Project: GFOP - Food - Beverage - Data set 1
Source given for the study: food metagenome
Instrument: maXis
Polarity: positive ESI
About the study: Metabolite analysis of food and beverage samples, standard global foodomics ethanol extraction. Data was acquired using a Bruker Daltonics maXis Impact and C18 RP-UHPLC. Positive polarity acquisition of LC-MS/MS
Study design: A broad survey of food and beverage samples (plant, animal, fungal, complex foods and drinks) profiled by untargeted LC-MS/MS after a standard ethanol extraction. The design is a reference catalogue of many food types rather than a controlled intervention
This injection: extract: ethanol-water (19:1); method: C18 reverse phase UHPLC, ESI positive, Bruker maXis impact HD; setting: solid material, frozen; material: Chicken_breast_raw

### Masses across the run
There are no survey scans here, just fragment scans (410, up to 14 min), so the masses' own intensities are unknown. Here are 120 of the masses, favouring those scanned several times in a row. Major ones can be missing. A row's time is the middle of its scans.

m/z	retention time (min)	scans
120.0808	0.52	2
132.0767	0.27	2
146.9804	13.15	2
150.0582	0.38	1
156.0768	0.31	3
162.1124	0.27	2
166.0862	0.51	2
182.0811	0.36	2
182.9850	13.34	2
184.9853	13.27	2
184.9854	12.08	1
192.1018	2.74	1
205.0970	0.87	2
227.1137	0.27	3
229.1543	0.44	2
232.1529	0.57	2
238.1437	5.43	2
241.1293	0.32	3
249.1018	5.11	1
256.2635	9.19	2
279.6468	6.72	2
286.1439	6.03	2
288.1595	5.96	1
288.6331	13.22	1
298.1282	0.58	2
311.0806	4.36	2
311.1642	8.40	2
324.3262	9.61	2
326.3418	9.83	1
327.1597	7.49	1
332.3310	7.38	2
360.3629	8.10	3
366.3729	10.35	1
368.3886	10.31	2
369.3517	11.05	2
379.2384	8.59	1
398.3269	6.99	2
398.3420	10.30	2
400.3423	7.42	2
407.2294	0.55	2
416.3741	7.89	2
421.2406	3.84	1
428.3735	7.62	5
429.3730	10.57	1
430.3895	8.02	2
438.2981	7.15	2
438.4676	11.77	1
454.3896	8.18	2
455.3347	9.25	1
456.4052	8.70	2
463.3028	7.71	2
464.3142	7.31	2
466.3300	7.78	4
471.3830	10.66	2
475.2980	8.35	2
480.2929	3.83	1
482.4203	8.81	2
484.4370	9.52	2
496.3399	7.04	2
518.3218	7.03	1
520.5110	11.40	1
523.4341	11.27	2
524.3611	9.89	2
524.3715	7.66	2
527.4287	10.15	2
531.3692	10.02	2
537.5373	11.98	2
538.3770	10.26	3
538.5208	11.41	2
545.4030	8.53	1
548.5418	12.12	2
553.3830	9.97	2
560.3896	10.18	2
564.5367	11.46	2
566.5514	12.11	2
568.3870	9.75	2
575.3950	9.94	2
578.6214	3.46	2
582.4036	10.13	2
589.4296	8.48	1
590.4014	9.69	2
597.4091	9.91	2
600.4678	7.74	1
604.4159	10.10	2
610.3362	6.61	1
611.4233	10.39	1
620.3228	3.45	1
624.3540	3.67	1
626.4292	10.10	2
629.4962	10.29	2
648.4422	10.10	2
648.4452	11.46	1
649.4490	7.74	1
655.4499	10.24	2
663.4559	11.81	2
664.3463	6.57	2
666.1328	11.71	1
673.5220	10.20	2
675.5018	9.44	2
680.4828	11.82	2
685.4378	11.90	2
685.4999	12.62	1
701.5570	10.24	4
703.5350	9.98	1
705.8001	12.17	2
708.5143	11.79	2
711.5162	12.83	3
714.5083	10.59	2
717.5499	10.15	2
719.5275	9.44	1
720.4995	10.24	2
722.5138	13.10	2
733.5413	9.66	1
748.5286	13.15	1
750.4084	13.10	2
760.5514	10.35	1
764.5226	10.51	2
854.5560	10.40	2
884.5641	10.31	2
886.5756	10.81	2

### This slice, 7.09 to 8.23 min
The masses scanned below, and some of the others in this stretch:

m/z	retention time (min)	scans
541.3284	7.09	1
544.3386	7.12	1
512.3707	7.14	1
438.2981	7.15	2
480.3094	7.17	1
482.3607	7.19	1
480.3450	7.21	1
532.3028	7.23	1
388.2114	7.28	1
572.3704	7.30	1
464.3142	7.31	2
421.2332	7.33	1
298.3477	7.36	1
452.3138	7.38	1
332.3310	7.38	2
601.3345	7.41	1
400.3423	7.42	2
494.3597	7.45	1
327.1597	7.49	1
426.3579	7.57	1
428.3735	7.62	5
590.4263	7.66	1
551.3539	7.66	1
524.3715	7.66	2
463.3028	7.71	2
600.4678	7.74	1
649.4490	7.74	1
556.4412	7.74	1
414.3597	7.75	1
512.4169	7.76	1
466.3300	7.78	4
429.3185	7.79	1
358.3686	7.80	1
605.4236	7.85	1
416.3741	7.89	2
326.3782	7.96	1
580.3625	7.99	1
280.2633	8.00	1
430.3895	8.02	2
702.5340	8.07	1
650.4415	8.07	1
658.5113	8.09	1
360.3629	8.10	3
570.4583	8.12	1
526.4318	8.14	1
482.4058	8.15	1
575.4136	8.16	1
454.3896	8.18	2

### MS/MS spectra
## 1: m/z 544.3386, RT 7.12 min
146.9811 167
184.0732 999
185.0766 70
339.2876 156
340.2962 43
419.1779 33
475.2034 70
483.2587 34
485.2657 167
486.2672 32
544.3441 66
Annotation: The ion is C26H52NNaO7P+. Confidence 0.95.
Annotated peaks: m/z 146.9811 C2H5NaO4P+ | m/z 339.2876 C19H40NaO3+ | m/z 485.2657 C23H43NaO7P+ (loss of C3H9N) | m/z 544.3441 C26H52NNaO7P+ (precursor)

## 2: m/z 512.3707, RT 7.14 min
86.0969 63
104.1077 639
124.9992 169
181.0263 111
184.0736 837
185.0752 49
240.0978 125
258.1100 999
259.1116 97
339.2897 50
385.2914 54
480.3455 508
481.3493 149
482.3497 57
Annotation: Ion C25H55NO7P+, likely [M+H]+ of C25H54NO7P; structure open. Confidence 0.98. Likely class: Glycerophospholipids.
Annotated peaks: m/z 86.0969 C5H12N+ | m/z 104.1077 C5H14NO+ | m/z 124.9992 C2H6O4P+ | m/z 181.0263 C5H10O5P+ | m/z 184.0736 C5H15NO4P+ | m/z 258.1100 C8H21NO6P+ | m/z 480.3455 C24H51NO6P+ (loss of CH4O)
Structure candidates for C25H54NO7P [M+H]+, most likely first: 1-O-(2-methoxyhexadecyl)-glycerol-3-phosphocholine, CCCCCCCCCCCCCCC(COCC(O)COP(=O)([O-])OCC[N+](C)(C)C)OC 0.23 | CCCCCCCCCCCCCCCC(OC)OCC(O)COP(=O)([O-])OCC[N+](C)(C)C (in silico) 0.13 | none of these 0.64

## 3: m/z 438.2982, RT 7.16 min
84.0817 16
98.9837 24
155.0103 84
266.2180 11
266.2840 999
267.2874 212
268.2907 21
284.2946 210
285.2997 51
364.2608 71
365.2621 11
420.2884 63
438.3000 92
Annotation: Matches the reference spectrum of LPE O-16:1: C21H44NO6P, ion [M+H]+.
Annotated peaks: m/z 84.0817 C5H10N+ | m/z 98.9837 H4O4P+ | m/z 155.0103 C3H8O5P+ | m/z 266.2840 C18H36N+ | m/z 284.2946 C18H38NO+ | m/z 364.2608 C18H39NO4P+ (loss of C3H6O2) | m/z 420.2884 C21H43NO5P+ (loss of H2O) | m/z 438.3000 C21H45NO6P+ (precursor)

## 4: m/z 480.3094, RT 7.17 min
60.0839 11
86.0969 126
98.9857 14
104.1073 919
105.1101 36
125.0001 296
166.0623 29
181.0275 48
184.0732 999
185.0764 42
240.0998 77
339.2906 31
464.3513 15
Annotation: [M+H]+ of LPC 15:1, C23H46NO7P (rule-based lipid annotation).
Annotated peaks: m/z 86.0969 C5H12N+ | m/z 104.1073 C5H14NO+ | m/z 125.0001 C2H6O4P+ | m/z 184.0732 C5H15NO4P+ | m/z 240.0998 C8H19NO5P+

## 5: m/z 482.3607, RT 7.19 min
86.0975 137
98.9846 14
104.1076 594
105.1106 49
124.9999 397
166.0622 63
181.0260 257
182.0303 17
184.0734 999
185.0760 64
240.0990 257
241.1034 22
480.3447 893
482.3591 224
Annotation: Level 3: C24H52NO6P | [M+H]+ | LPC O-16:0 or isomer.
Annotated peaks: m/z 104.1076 C5H14NO+ | m/z 124.9999 C2H6O4P+ | m/z 181.0260 C5H10O5P+ | m/z 184.0734 C5H15NO4P+ | m/z 240.0990 C8H19NO5P+ | m/z 482.3591 C24H53NO6P+ (precursor)

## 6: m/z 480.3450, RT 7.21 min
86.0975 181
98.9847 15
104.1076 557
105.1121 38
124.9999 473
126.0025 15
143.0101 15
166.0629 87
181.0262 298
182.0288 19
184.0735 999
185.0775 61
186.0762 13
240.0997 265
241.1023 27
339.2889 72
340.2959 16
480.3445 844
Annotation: Ion C24H51NO6P+, likely [M+H]+ of C24H50NO6P; structure open. Confidence 0.99.
Annotated peaks: m/z 86.0975 C5H12N+ | m/z 104.1076 C5H14NO+ | m/z 124.9999 C2H6O4P+ | m/z 166.0629 C5H13NO3P+ | m/z 181.0262 C5H10O5P+ | m/z 184.0735 C5H15NO4P+ | m/z 240.0997 C8H19NO5P+ | m/z 339.2889 C21H39O3+ | m/z 480.3445 C24H51NO6P+ (precursor)

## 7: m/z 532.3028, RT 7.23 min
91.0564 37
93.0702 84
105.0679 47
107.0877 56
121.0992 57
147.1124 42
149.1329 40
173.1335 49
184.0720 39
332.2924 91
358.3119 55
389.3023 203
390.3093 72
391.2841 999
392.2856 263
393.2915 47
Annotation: The ion is C26H47NO8P+. Confidence 0.92.
Annotated peaks: m/z 93.0702 C7H9+ | m/z 173.1335 C13H17+ | m/z 358.3119 C24H40NO+ | m/z 391.2841 C24H39O4+

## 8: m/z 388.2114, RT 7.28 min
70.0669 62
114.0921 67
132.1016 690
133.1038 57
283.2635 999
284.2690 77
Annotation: The ion is C22H30NO5+. A better scan would help confirm this. Some main peaks are unassigned, so the spectrum may be mixed.

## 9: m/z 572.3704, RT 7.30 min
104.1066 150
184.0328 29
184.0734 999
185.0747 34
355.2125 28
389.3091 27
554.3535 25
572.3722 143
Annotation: LPC 22:4, C30H54NO7P, [M+H]+; lysophosphatidylcholine by its class-specific fragments.
Annotated peaks: m/z 104.1066 C5H14NO+ | m/z 184.0734 C5H15NO4P+ | m/z 572.3722 C30H55NO7P+ (precursor)

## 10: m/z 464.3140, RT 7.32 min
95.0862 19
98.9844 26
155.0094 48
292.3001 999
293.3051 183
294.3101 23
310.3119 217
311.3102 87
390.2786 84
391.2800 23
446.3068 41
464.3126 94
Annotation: Ion C23H47NO6P+, likely [M+H]+ of C23H46NO6P; structure open. Confidence 0.99. Likely class: Glycerophospholipids.
Annotated peaks: m/z 292.3001 C20H38N+ | m/z 310.3119 C20H40NO+ | m/z 390.2786 C20H41NO4P+ (loss of C3H6O2) | m/z 464.3126 C23H47NO6P+ (precursor)
Structure candidates for C23H46NO6P [M+H]+, most likely first: CCCCCC=CCC=CCCCCCCCCNCCOP(=O)(O)OCC(O)CO (in silico) 0.14 | none of these 0.86

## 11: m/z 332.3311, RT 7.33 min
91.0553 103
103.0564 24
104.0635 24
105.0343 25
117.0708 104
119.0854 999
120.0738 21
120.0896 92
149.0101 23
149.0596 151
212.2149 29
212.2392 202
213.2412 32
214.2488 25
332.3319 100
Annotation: Tentatively dodecyl-[(4-ethylphenyl)methyl]-dimethylazanium, CCCCCCCCCCCC[N+](C)(C)Cc1ccc(CC)cc1 or a related isomer (C23H42N, [M]+). A better scan would help confirm this. Confidence 0.54.
Annotated peaks: m/z 91.0553 C7H7+ | m/z 117.0708 C9H9+ | m/z 119.0854 C9H11+ | m/z 332.3319 C23H42N+ (precursor)

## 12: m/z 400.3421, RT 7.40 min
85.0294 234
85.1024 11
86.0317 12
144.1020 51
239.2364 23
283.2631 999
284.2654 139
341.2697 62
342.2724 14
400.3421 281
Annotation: The ion is C23H46NO4+. Confidence 1.00.
Annotated peaks: m/z 85.0294 C4H5O2+ | m/z 144.1020 C7H14NO2+ | m/z 283.2631 C18H35O2+ | m/z 341.2697 C20H37O4+ (loss of C3H9N) | m/z 400.3421 C23H46NO4+ (precursor)

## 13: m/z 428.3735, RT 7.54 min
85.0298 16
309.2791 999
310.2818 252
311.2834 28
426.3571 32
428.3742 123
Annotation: Tentatively CCCCCCCCC=CCCCCCCCC(=O)OCC[N+](C)(CCO)CCO or a related isomer (C25H50NO4, [M]+). Confidence 0.59.
Annotated peaks: m/z 309.2791 C20H37O2+ | m/z 428.3742 C25H50NO4+ (precursor)

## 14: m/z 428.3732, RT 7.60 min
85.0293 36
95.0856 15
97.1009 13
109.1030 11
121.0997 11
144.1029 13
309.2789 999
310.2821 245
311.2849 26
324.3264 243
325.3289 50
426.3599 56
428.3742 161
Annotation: Tentatively CCCCCCCCC=CCCCCCCCC(=O)OCC[N+](C)(CCO)CCO or a related isomer (C25H50NO4, [M]+). Confidence 0.57.
Annotated peaks: m/z 309.2789 C20H37O2+ | m/z 324.3264 C21H42NO+ | m/z 428.3742 C25H50NO4+ (precursor)

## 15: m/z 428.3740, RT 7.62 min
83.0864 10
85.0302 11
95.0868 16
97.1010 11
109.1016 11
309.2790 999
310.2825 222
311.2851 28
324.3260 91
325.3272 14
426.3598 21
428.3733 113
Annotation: Tentatively CCCCCCCCC=CCCCCCCCC(=O)OCC[N+](C)(CCO)CCO or a related isomer (C25H50NO4, [M]+). Confidence 0.59.
Annotated peaks: m/z 309.2790 C20H37O2+ | m/z 324.3260 C21H42NO+ | m/z 428.3733 C25H50NO4+ (precursor)

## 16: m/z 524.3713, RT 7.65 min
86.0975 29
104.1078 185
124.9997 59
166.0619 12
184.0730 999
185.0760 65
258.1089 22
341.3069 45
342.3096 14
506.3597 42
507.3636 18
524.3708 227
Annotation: LPC 18:0, C26H54NO7P, [M+H]+; lysophosphatidylcholine by its class-specific fragments.
Annotated peaks: m/z 104.1078 C5H14NO+ | m/z 124.9997 C2H6O4P+ | m/z 184.0730 C5H15NO4P+ | m/z 341.3069 C21H41O3+ | m/z 506.3597 C26H53NO6P+ (loss of H2O) | m/z 524.3708 C26H55NO7P+ (precursor)

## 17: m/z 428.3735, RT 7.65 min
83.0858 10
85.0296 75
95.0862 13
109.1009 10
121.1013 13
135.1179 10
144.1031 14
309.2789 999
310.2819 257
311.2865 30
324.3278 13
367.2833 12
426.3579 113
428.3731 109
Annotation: Tentatively CCCCCCCCC=CCCCCCCCC(=O)OCC[N+](C)(CCO)CCO or a related isomer (C25H50NO4, [M]+). Confidence 0.58.
Annotated peaks: m/z 309.2789 C20H37O2+ | m/z 428.3731 C25H50NO4+ (precursor)

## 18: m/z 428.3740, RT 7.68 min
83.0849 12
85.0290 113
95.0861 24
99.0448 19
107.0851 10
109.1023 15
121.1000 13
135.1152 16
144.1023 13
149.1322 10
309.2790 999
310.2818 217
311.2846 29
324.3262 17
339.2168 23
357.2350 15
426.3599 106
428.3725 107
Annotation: Tentatively CCCCCCCCC=CCCCCCCCC(=O)OCC[N+](C)(CCO)CCO or a related isomer (C25H50NO4, [M]+). Confidence 0.57.
Annotated peaks: m/z 85.0290 C4H5O2+ | m/z 309.2790 C20H37O2+ | m/z 428.3725 C25H50NO4+ (precursor)

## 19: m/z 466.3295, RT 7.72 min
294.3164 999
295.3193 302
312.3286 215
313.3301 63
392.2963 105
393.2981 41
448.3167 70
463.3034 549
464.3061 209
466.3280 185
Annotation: The ion is C23H49NO6P+. A better scan would help confirm this.

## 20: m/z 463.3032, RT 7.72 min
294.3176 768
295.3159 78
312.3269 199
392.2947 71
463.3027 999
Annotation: The ion is C25H44NaO6+. This ion alone may not settle the call.

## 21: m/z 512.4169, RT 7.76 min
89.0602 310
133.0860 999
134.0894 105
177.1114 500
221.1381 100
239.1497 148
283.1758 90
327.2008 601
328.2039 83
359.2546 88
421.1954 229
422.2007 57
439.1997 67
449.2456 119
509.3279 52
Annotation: Ion C26H58NO8+, likely [M+NH4]+ of C26H54O8; structure open. Confidence 0.92.
Annotated peaks: m/z 89.0602 C4H9O2+ | m/z 133.0860 C6H13O3+ | m/z 221.1381 C10H21O5+ | m/z 239.1497 C10H23O6+ | m/z 283.1758 C12H27O7+ | m/z 327.2008 C14H31O8+
Structure candidates for C26H54O8 [M+NH4]+, most likely first: Dodecylheptaglycol, CCCCCCCCCCCCOCCOCCOCCOCCOCCOCCOCCO 0.38 | CCCCCCCCCCC(C)OCCOCCOCCOCCOCCOCCOCCO (in silico) 0.04 | CCCCCCCC(CCCC)OCCOCCOCCOCCOCCOCCOCCO 0.04 | none of these 0.54

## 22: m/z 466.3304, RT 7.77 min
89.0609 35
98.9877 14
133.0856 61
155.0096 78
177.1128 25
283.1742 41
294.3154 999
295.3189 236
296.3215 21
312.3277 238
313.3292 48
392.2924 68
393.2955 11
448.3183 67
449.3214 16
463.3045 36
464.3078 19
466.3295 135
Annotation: Ion C23H49NO6P+, likely [M+H]+ of C23H48NO6P; structure open. Confidence 0.98. Likely class: Glycerophospholipids.
Annotated peaks: m/z 294.3154 C20H40N+ | m/z 312.3277 C20H42NO+ | m/z 392.2924 C20H43NO4P+ (loss of C3H6O2) | m/z 448.3183 C23H47NO5P+ (loss of H2O) | m/z 466.3295 C23H49NO6P+ (precursor)
Structure candidates for C23H48NO6P [M+H]+, most likely first: CCCCCCCCC=CCCCCCCCCNCCOP(=O)(O)OCC(O)CO (in silico) 0.09 | none of these 0.91

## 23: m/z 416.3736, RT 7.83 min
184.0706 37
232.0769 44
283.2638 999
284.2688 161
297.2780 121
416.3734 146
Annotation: Tentative composition C24H50NO4+. Confidence 0.71.
Annotated peaks: m/z 283.2638 C18H35O2+ | m/z 297.2780 C19H37O2+ | m/z 416.3734 C24H50NO4+ (precursor)

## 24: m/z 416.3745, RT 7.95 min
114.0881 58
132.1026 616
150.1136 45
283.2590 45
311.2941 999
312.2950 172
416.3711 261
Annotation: Tentatively CCCCCCCCCCCCCCCCCC(=O)OCCN(CCO)CCO or a related isomer (C24H49NO4, [M+H]+). Confidence 0.63.
Annotated peaks: m/z 132.1026 C6H14NO2+ | m/z 150.1136 C6H16NO3+ | m/z 311.2941 C20H39O2+ | m/z 416.3711 C24H50NO4+ (precursor)

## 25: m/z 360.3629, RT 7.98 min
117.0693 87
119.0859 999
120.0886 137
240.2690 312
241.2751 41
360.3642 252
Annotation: The ion is C25H46N+. A better scan would help confirm this. Confidence 0.92.
Annotated peaks: m/z 117.0693 C9H9+ | m/z 119.0859 C9H11+ | m/z 240.2690 C16H34N+ | m/z 360.3642 C25H46N+ (precursor)

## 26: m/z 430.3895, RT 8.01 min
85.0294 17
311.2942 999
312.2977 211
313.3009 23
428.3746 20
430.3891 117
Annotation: Tentatively bis(2-hydroxyethyl)-methyl-(2-octadecanoyloxyethyl)azanium, CCCCCCCCCCCCCCCCCC(=O)OCC[N+](C)(CCO)CCO or a related isomer (C25H52NO4, [M]+). Confidence 0.62.
Annotated peaks: m/z 311.2942 C20H39O2+ | m/z 430.3891 C25H52NO4+ (precursor)

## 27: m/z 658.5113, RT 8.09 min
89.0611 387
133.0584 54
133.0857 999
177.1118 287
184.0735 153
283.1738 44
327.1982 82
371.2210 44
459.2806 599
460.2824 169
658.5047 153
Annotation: Ion C33H72NO11+, likely [M+NH4]+ of C33H68O11; structure open. Confidence 0.90.
Annotated peaks: m/z 133.0857 C6H13O3+ | m/z 177.1118 C8H17O4+ | m/z 459.2806 C20H43O11+ | m/z 658.5047 C33H72NO11+ (precursor)
Structure candidates for C33H68O11 [M+NH4]+, most likely first: CCCCCCCCCCCC(C)OCCOCCOCCOCCOCCOCCOCCOCCOCCOCCO 0.13 | C13-Alcohol-10-ethoxylate, CCCCCCCCCCCCCOCCOCCOCCOCCOCCOCCOCCOCCOCCOCCO 0.11 | none of these 0.76

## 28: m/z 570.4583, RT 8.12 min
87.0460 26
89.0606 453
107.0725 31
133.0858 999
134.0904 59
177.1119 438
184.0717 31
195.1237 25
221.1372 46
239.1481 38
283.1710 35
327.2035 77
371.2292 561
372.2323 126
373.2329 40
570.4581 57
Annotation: Ion C29H64NO9+, likely [M+NH4]+ of C29H60O9; structure open. Confidence 0.94.
Annotated peaks: m/z 89.0606 C4H9O2+ | m/z 133.0858 C6H13O3+ | m/z 177.1119 C8H17O4+ | m/z 327.2035 C14H31O8+ | m/z 371.2292 C16H35O9+ | m/z 570.4581 C29H64NO9+ (precursor)
Structure candidates for C29H60O9 [M+NH4]+, most likely first: CCCCCCCCCCCC(C)OCCOCCOCCOCCOCCOCCOCCOCCO 0.26 | CCCCCCCCCCCCCOCCOCCOCCOCCOCCOCCOCCOCCO 0.14 | CCCCCCCCCCC(CC)OCCOCCOCCOCCOCCOCCOCCOCCO (in silico) 0.04 | CCCCCCC(CCCCCC)OCCOCCOCCOCCOCCOCCOCCOCCO (in silico) 0.03 | none of these 0.53

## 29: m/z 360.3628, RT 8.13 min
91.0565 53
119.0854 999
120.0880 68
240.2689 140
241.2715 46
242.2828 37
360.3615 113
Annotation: Tentatively (4-ethylphenyl)methyl-dimethyl-tetradecylazanium, CCCCCCCCCCCCCC[N+](C)(C)Cc1ccc(CC)cc1 or a related isomer (C25H46N, [M]+). Confidence 0.62.
Annotated peaks: m/z 119.0854 C9H11+ | m/z 240.2689 C16H34N+ | m/z 360.3615 C25H46N+ (precursor)

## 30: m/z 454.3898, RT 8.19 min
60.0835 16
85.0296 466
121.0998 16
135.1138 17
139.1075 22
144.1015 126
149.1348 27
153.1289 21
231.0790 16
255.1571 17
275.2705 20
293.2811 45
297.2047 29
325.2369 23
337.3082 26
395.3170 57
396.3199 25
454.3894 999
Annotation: Lipid: CAR 20:1 (C27H51NO4, [M+H]+). The chain is known only by its carbons and double bonds.
Annotated peaks: m/z 144.1015 C7H14NO2+ | m/z 325.2369 C19H33O4+ | m/z 395.3170 C24H43O4+ (loss of C3H9N) | m/z 454.3894 C27H52NO4+ (precursor)

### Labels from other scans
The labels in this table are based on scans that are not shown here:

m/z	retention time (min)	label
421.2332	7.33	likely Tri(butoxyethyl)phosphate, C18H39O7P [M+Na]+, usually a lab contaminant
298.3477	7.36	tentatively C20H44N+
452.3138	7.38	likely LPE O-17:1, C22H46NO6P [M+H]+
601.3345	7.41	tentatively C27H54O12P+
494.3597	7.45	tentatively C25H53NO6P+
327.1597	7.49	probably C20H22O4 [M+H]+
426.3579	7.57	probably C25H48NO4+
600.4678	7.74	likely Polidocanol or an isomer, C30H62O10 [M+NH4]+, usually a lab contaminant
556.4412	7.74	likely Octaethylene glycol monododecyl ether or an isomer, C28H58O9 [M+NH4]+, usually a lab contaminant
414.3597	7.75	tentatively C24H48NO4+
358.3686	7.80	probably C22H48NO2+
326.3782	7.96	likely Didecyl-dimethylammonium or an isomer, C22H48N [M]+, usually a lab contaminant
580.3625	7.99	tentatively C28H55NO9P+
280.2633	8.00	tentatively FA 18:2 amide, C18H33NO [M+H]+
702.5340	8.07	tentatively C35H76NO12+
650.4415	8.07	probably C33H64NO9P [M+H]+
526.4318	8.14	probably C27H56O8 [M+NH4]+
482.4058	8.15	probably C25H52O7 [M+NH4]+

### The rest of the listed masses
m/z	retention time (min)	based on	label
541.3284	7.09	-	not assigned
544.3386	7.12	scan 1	C26H52NNaO7P+
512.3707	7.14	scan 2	probably C25H54NO7P [M+H]+
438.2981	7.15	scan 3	putatively LPE O-16:1, C21H44NO6P [M+H]+
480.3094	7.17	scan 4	LPC 15:1, C23H46NO7P [M+H]+
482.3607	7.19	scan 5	tentatively LPC O-16:0 or an isomer, C24H52NO6P [M+H]+
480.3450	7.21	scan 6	probably C24H50NO6P [M+H]+
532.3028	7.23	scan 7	C26H47NO8P+
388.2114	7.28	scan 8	probably C22H30NO5+ (the spectrum may be mixed)
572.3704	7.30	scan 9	LPC 22:4, C30H54NO7P [M+H]+
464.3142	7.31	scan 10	probably C23H46NO6P [M+H]+
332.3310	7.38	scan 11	tentatively dodecyl-[(4-ethylphenyl)methyl]-dimethylazanium or an isomer, C23H42N [M]+, usually a lab contaminant
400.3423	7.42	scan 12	C23H46NO4+
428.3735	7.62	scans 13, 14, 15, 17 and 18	tentatively CCCCCCCCC=CCCCCCCCC(=O)OCC[N+](C)(CCO)CCO or an isomer, C25H50NO4 [M]+, usually a lab contaminant
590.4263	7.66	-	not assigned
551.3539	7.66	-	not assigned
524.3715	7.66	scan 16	LPC 18:0, C26H54NO7P [M+H]+
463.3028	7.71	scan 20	probably C25H44NaO6+
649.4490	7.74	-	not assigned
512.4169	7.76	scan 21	probably C26H54O8 [M+NH4]+
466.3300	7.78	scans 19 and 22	probably C23H48NO6P [M+H]+
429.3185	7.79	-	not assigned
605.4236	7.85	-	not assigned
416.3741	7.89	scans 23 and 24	tentatively CCCCCCCCCCCCCCCCCC(=O)OCCN(CCO)CCO or an isomer, C24H49NO4 [M+H]+, usually a lab contaminant
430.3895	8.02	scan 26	tentatively bis(2-hydroxyethyl)-methyl-(2-octadecanoyloxyethyl)azanium or an isomer, C25H52NO4 [M]+, usually a lab contaminant
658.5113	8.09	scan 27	probably C33H68O11 [M+NH4]+
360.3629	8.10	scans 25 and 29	tentatively (4-ethylphenyl)methyl-dimethyl-tetradecylazanium or an isomer, C25H46N [M]+, usually a lab contaminant
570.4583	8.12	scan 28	probably C29H60O9 [M+NH4]+
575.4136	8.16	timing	probably [M+Na]+ of the molecule that gives 570.4583 (C29H60O9)
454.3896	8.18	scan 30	CAR 20:1, C27H51NO4 [M+H]+

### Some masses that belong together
- At 8.12 min, 2 masses probably come from one molecule, C29H60O9: 570.4583 [M+NH4]+ and 575.4136 [M+Na]+.